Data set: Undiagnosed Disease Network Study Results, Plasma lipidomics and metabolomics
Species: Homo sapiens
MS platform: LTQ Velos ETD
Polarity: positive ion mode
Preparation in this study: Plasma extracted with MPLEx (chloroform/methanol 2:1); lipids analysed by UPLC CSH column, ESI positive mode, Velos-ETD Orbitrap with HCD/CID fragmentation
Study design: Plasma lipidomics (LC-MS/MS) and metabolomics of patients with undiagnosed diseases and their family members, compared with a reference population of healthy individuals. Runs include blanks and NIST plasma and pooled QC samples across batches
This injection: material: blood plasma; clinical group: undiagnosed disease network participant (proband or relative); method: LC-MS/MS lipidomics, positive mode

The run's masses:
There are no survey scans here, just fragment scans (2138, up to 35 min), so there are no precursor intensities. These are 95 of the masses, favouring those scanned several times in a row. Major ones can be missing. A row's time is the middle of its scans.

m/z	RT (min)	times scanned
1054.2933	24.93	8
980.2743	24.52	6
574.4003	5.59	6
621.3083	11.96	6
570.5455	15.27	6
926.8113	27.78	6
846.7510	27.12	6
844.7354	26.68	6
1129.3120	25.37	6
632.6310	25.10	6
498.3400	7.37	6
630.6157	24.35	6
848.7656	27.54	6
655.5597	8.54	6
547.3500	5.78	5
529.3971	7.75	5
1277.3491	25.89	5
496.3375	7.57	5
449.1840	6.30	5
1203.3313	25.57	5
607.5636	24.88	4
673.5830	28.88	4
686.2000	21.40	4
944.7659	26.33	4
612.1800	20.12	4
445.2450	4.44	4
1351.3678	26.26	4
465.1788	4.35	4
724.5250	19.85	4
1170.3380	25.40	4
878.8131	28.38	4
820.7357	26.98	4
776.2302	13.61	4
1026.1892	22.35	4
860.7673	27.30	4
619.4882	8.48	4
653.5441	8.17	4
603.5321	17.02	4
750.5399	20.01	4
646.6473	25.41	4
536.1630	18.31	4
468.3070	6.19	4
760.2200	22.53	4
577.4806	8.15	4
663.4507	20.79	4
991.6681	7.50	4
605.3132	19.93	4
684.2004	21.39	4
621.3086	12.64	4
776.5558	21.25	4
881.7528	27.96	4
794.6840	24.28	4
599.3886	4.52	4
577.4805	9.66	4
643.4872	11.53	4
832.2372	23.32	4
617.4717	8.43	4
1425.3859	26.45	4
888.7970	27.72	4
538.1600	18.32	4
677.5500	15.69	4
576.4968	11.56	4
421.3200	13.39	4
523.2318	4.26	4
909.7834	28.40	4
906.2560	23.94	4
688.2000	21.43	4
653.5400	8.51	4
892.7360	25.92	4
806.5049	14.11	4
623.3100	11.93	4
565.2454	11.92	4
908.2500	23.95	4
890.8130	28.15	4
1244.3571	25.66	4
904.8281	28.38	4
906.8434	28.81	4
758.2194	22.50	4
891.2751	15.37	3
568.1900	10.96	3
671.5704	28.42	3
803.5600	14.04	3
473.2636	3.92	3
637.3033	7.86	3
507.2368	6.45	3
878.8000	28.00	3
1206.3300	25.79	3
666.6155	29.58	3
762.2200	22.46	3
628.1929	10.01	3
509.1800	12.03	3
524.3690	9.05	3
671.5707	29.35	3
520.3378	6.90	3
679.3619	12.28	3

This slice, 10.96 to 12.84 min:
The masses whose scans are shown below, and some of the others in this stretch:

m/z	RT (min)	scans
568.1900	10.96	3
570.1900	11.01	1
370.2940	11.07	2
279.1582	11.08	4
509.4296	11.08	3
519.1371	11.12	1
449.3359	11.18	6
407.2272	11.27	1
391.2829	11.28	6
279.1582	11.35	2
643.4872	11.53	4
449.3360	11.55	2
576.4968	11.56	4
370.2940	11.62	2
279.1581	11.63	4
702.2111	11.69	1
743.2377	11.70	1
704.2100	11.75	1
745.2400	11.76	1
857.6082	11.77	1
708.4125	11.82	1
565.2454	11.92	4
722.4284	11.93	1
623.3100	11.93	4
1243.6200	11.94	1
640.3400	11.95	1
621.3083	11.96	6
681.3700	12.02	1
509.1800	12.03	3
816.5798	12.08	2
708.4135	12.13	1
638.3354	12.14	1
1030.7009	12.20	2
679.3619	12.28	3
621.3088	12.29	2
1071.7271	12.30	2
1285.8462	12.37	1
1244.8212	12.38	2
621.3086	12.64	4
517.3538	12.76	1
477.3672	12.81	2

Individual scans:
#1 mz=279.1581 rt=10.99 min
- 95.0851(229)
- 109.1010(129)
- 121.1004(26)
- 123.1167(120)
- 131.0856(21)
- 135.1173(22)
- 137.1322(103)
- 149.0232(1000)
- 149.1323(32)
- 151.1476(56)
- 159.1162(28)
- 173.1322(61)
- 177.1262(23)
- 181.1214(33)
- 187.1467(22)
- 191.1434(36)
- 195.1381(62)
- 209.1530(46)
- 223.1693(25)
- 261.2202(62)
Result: Likely formula C16H22O4 ([M+H]+, ion C16H23O4+). Class: Benzene and substituted derivatives.
Assigned peaks:
- m/z 209.1530 C13H21O2+ loss of C3H2O2
- m/z 195.1381 C12H19O2+ loss of C4H4O2
- m/z 173.1322 C13H17+ loss of C3H6O4
- m/z 151.1476 C11H19+ loss of C5H4O4
- m/z 149.0232 C8H5O3+ loss of C8H18O
- m/z 137.1322 C10H17+ loss of C6H6O4
- m/z 123.1167 C9H15+ loss of C7H8O4
- m/z 109.1010 C8H13+ loss of C8H10O4
- m/z 95.0851 C7H11+ loss of C9H12O4

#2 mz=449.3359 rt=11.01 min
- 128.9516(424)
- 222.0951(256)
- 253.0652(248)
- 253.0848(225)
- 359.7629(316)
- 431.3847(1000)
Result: Tentative composition C26H45N2O4+. This scan alone may not settle the call.

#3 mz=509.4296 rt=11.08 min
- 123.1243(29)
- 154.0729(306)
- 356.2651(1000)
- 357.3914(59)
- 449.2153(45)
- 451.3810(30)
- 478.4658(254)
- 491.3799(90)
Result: Candidate ion formulas, none certain: C30H57N2O4+ 0.09. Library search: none.

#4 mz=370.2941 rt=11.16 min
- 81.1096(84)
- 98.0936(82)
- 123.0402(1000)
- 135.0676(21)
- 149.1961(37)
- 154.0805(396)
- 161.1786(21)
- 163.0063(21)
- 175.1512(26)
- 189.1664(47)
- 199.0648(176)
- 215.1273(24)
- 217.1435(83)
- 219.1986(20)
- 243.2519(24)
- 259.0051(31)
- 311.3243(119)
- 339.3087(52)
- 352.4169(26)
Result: Tentative composition C21H40NO4+. This scan alone may not settle the call. Some main peaks are unassigned, so the spectrum may be mixed.

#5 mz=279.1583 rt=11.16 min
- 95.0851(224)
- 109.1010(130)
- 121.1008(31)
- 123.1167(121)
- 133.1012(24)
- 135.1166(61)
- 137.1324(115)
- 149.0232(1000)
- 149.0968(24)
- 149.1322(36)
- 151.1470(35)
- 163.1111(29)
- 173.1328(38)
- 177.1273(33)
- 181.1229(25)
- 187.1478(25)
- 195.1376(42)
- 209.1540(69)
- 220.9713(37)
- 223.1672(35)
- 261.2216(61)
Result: Likely formula C16H22O4 ([M+H]+, ion C16H23O4+). Class: Benzene and substituted derivatives.
Assigned peaks:
- m/z 209.1540 C13H21O2+ loss of C3H2O2
- m/z 195.1376 C12H19O2+ loss of C4H4O2
- m/z 149.0232 C8H5O3+ loss of C8H18O
- m/z 137.1324 C10H17+ loss of C6H6O4
- m/z 135.1166 C10H15+ loss of C6H8O4
- m/z 123.1167 C9H15+ loss of C7H8O4
- m/z 109.1010 C8H13+ loss of C8H10O4
- m/z 95.0851 C7H11+ loss of C9H12O4

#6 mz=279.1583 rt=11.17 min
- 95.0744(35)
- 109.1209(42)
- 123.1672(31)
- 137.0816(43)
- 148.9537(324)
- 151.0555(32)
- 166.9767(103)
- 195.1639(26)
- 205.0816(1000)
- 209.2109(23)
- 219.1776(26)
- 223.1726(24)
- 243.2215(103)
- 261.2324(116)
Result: Composition C16H23O4+; not identified further. This scan alone may not settle the call. Some main peaks are unassigned, so the spectrum may be mixed.

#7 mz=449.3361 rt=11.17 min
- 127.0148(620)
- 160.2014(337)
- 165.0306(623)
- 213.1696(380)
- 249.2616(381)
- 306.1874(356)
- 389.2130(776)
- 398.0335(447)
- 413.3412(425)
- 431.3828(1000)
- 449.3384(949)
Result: Tentative composition C26H45N2O4+. This scan alone may not settle the call.

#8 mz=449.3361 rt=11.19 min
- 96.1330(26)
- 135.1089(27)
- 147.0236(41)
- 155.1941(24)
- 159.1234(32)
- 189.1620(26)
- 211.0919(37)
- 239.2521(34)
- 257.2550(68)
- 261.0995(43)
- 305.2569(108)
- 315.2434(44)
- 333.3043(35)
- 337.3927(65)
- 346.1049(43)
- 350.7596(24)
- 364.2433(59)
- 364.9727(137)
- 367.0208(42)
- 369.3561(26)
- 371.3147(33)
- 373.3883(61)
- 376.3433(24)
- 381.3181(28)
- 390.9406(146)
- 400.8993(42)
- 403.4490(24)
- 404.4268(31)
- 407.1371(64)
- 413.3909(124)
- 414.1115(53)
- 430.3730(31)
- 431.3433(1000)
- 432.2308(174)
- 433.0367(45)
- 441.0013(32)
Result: Tentative composition C26H45N2O4+. This scan alone may not settle the call. Some main peaks are unassigned, so the spectrum may be mixed.

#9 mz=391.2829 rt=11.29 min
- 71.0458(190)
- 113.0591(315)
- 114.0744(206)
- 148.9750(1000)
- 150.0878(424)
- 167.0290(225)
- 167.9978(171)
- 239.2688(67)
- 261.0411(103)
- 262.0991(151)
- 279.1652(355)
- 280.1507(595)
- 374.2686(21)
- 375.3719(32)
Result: Tentative composition C24H39O4+. Some main peaks are unassigned, so the spectrum may be mixed.

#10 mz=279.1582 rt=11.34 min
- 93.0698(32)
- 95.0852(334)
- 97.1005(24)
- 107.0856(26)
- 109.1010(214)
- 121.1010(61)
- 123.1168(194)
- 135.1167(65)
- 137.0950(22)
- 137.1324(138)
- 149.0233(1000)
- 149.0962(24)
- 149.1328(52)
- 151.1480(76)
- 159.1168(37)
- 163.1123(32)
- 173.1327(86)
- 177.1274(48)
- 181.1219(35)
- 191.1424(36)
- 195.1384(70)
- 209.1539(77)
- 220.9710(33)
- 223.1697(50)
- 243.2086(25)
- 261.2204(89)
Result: Likely formula C16H22O4 ([M+H]+, ion C16H23O4+). Class: Benzene and substituted derivatives.
Assigned peaks:
- m/z 223.1697 C14H23O2+ loss of C2O2
- m/z 209.1539 C13H21O2+ loss of C3H2O2
- m/z 195.1384 C12H19O2+ loss of C4H4O2
- m/z 177.1274 C12H17O+ loss of C4H6O3
- m/z 173.1327 C13H17+ loss of C3H6O4
- m/z 151.1480 C11H19+ loss of C5H4O4
- m/z 149.1328 C11H17+ loss of C5H6O4
- m/z 149.0233 C8H5O3+ loss of C8H18O
- m/z 137.1324 C10H17+ loss of C6H6O4
- m/z 135.1167 C10H15+ loss of C6H8O4
- m/z 123.1168 C9H15+ loss of C7H8O4
- m/z 121.1010 C9H13+ loss of C7H10O4
- m/z 109.1010 C8H13+ loss of C8H10O4
- m/z 95.0852 C7H11+ loss of C9H12O4

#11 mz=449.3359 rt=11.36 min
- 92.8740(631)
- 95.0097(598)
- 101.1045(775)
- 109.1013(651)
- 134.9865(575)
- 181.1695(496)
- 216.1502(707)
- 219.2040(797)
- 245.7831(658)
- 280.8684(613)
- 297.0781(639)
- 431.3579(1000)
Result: Tentative composition C26H45N2O4+. This scan alone may not settle the call.

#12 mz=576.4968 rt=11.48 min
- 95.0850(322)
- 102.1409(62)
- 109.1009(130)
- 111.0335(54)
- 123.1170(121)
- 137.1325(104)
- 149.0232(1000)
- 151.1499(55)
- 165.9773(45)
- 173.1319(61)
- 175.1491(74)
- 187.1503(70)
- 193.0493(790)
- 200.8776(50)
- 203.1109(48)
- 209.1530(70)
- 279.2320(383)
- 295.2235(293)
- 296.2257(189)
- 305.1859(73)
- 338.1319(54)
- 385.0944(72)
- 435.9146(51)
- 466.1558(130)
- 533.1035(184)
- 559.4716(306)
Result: Tentative composition C36H66NO4+.
Assigned peaks:
- m/z 559.4716 C36H63O4+ loss of NH3
- m/z 279.2320 C18H31O2+
- m/z 209.1530 C13H21O2+
- m/z 193.0493 C10H9O4+
- m/z 173.1319 C13H17+
- m/z 149.0232 C8H5O3+
- m/z 137.1325 C10H17+
- m/z 123.1170 C9H15+
- m/z 109.1009 C8H13+
- m/z 95.0850 C7H11+
Structure candidates for C36H62O4 [M+NH4]+, most likely first:
- FAHFA 18:2/18:2, CCCCCC=CCC=CCCCCCCCC(=O)OC(C=CCC=CCCCCC)CCCCCCC(=O)O: 0.06
- CCCCCC=CCC=CCCCCCCCC(=O)OC(CC=CCC=CCCCCCCCC(=O)O)CCC: 0.04
- something else: 0.90

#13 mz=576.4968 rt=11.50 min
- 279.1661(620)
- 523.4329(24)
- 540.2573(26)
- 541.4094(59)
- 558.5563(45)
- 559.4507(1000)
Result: Composition C36H66NO4+; not identified further. This scan alone may not settle the call. Some main peaks are unassigned, so the spectrum may be mixed.

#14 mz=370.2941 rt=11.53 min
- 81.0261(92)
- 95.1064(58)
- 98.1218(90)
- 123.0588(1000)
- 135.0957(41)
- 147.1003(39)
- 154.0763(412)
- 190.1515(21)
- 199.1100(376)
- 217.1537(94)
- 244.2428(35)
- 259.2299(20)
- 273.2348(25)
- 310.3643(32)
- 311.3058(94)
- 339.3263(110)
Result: Tentative composition C21H40NO4+. This scan alone may not settle the call.

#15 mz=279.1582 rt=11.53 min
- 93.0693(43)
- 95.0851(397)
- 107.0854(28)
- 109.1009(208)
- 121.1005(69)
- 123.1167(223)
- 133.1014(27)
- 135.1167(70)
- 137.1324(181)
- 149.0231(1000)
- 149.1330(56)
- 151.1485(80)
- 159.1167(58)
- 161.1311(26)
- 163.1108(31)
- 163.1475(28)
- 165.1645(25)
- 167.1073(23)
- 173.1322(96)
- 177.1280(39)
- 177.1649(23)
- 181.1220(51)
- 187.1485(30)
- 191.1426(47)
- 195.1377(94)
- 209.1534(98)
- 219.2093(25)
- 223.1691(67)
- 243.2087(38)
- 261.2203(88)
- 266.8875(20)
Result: Likely formula C16H22O4 ([M+H]+, ion C16H23O4+). Class: Benzene and substituted derivatives.
Assigned peaks:
- m/z 223.1691 C14H23O2+ loss of C2O2
- m/z 209.1534 C13H21O2+ loss of C3H2O2
- m/z 195.1377 C12H19O2+ loss of C4H4O2
- m/z 191.1426 C13H19O+ loss of C3H4O3
- m/z 181.1220 C11H17O2+ loss of C5H6O2
- m/z 173.1322 C13H17+ loss of C3H6O4
- m/z 159.1167 C12H15+ loss of C4H8O4
- m/z 151.1485 C11H19+ loss of C5H4O4
- m/z 149.1330 C11H17+ loss of C5H6O4
- m/z 149.0231 C8H5O3+ loss of C8H18O
- m/z 137.1324 C10H17+ loss of C6H6O4
- m/z 135.1167 C10H15+ loss of C6H8O4
- m/z 123.1167 C9H15+ loss of C7H8O4
- m/z 121.1005 C9H13+ loss of C7H10O4
- m/z 109.1009 C8H13+ loss of C8H10O4
- m/z 95.0851 C7H11+ loss of C9H12O4
- m/z 93.0693 C7H9+ loss of C9H14O4

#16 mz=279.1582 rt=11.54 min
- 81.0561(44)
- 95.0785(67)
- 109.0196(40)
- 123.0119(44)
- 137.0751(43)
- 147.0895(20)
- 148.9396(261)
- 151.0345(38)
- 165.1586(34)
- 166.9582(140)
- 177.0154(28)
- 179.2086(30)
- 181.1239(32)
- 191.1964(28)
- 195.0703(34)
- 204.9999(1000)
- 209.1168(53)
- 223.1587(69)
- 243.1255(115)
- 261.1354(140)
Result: Composition C16H23O4+; not identified further. This scan alone may not settle the call. Some main peaks are unassigned, so the spectrum may be mixed.

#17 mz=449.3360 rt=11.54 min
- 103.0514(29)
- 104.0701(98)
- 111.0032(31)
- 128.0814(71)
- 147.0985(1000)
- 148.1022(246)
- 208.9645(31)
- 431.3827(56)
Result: Tentative composition C26H45N2O4+. This scan alone may not settle the call. Some main peaks are unassigned, so the spectrum may be mixed.

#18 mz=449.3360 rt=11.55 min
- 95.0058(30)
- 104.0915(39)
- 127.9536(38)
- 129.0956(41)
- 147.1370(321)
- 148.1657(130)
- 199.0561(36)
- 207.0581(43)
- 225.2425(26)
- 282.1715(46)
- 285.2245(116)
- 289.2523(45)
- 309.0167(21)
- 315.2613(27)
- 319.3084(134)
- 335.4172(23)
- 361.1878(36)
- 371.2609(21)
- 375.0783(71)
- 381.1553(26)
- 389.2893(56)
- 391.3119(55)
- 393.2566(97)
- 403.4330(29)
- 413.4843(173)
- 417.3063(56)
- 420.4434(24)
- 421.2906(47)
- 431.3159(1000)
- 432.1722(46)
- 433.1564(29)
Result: Tentative composition C26H45N2O4+. This scan alone may not settle the call.

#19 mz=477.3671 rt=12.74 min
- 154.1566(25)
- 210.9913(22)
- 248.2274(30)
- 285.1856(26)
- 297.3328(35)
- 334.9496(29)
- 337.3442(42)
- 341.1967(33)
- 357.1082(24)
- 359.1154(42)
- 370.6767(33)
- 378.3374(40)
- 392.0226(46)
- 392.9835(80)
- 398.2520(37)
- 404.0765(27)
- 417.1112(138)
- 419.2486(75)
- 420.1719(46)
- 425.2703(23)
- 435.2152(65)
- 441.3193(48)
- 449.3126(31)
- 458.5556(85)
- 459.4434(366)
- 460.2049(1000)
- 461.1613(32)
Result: Tentative composition C28H49N2O4+. This scan alone may not settle the call. Some main peaks are unassigned, so the spectrum may be mixed.

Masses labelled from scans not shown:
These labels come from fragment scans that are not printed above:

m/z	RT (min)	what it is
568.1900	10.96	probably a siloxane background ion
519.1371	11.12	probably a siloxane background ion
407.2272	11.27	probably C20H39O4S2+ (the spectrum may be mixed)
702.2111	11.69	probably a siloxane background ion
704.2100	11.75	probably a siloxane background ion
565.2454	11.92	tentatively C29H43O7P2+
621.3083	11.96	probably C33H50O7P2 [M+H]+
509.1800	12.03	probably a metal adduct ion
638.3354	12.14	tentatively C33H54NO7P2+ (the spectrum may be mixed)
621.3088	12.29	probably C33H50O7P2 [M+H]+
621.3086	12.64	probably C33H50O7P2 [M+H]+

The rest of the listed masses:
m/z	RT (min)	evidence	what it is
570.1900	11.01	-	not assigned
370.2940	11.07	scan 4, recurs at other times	tentatively C21H40NO4+ (the spectrum may be mixed) (perhaps background, or a peak's tail)
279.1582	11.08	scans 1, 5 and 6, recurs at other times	probably C16H22O4 [M+H]+ (perhaps background, or a peak's tail)
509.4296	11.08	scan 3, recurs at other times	not assigned (perhaps background, or a peak's tail)
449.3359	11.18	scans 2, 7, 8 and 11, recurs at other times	tentatively C26H45N2O4+ (perhaps background, or a peak's tail)
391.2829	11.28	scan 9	tentatively C24H39O4+ (the spectrum may be mixed)
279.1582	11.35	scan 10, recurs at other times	probably C16H22O4 [M+H]+ (perhaps background, or a peak's tail)
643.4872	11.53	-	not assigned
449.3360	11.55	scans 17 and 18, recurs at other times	tentatively C26H45N2O4+ (the spectrum may be mixed) (perhaps background, or a peak's tail)
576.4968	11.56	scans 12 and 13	tentatively C36H66NO4+
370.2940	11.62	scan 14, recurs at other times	tentatively C21H40NO4+ (perhaps background, or a peak's tail)
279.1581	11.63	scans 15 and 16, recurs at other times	probably C16H22O4 [M+H]+ (perhaps background, or a peak's tail)
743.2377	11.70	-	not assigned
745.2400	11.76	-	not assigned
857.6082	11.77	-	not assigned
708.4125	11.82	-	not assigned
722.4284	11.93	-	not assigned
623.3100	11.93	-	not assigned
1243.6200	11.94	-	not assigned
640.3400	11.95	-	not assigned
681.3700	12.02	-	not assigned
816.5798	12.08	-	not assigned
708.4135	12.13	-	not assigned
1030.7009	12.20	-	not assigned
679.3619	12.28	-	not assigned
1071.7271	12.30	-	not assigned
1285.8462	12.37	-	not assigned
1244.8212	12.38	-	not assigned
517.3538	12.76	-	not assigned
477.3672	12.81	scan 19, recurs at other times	tentatively C28H49N2O4+ (the spectrum may be mixed) (perhaps background, or a peak's tail)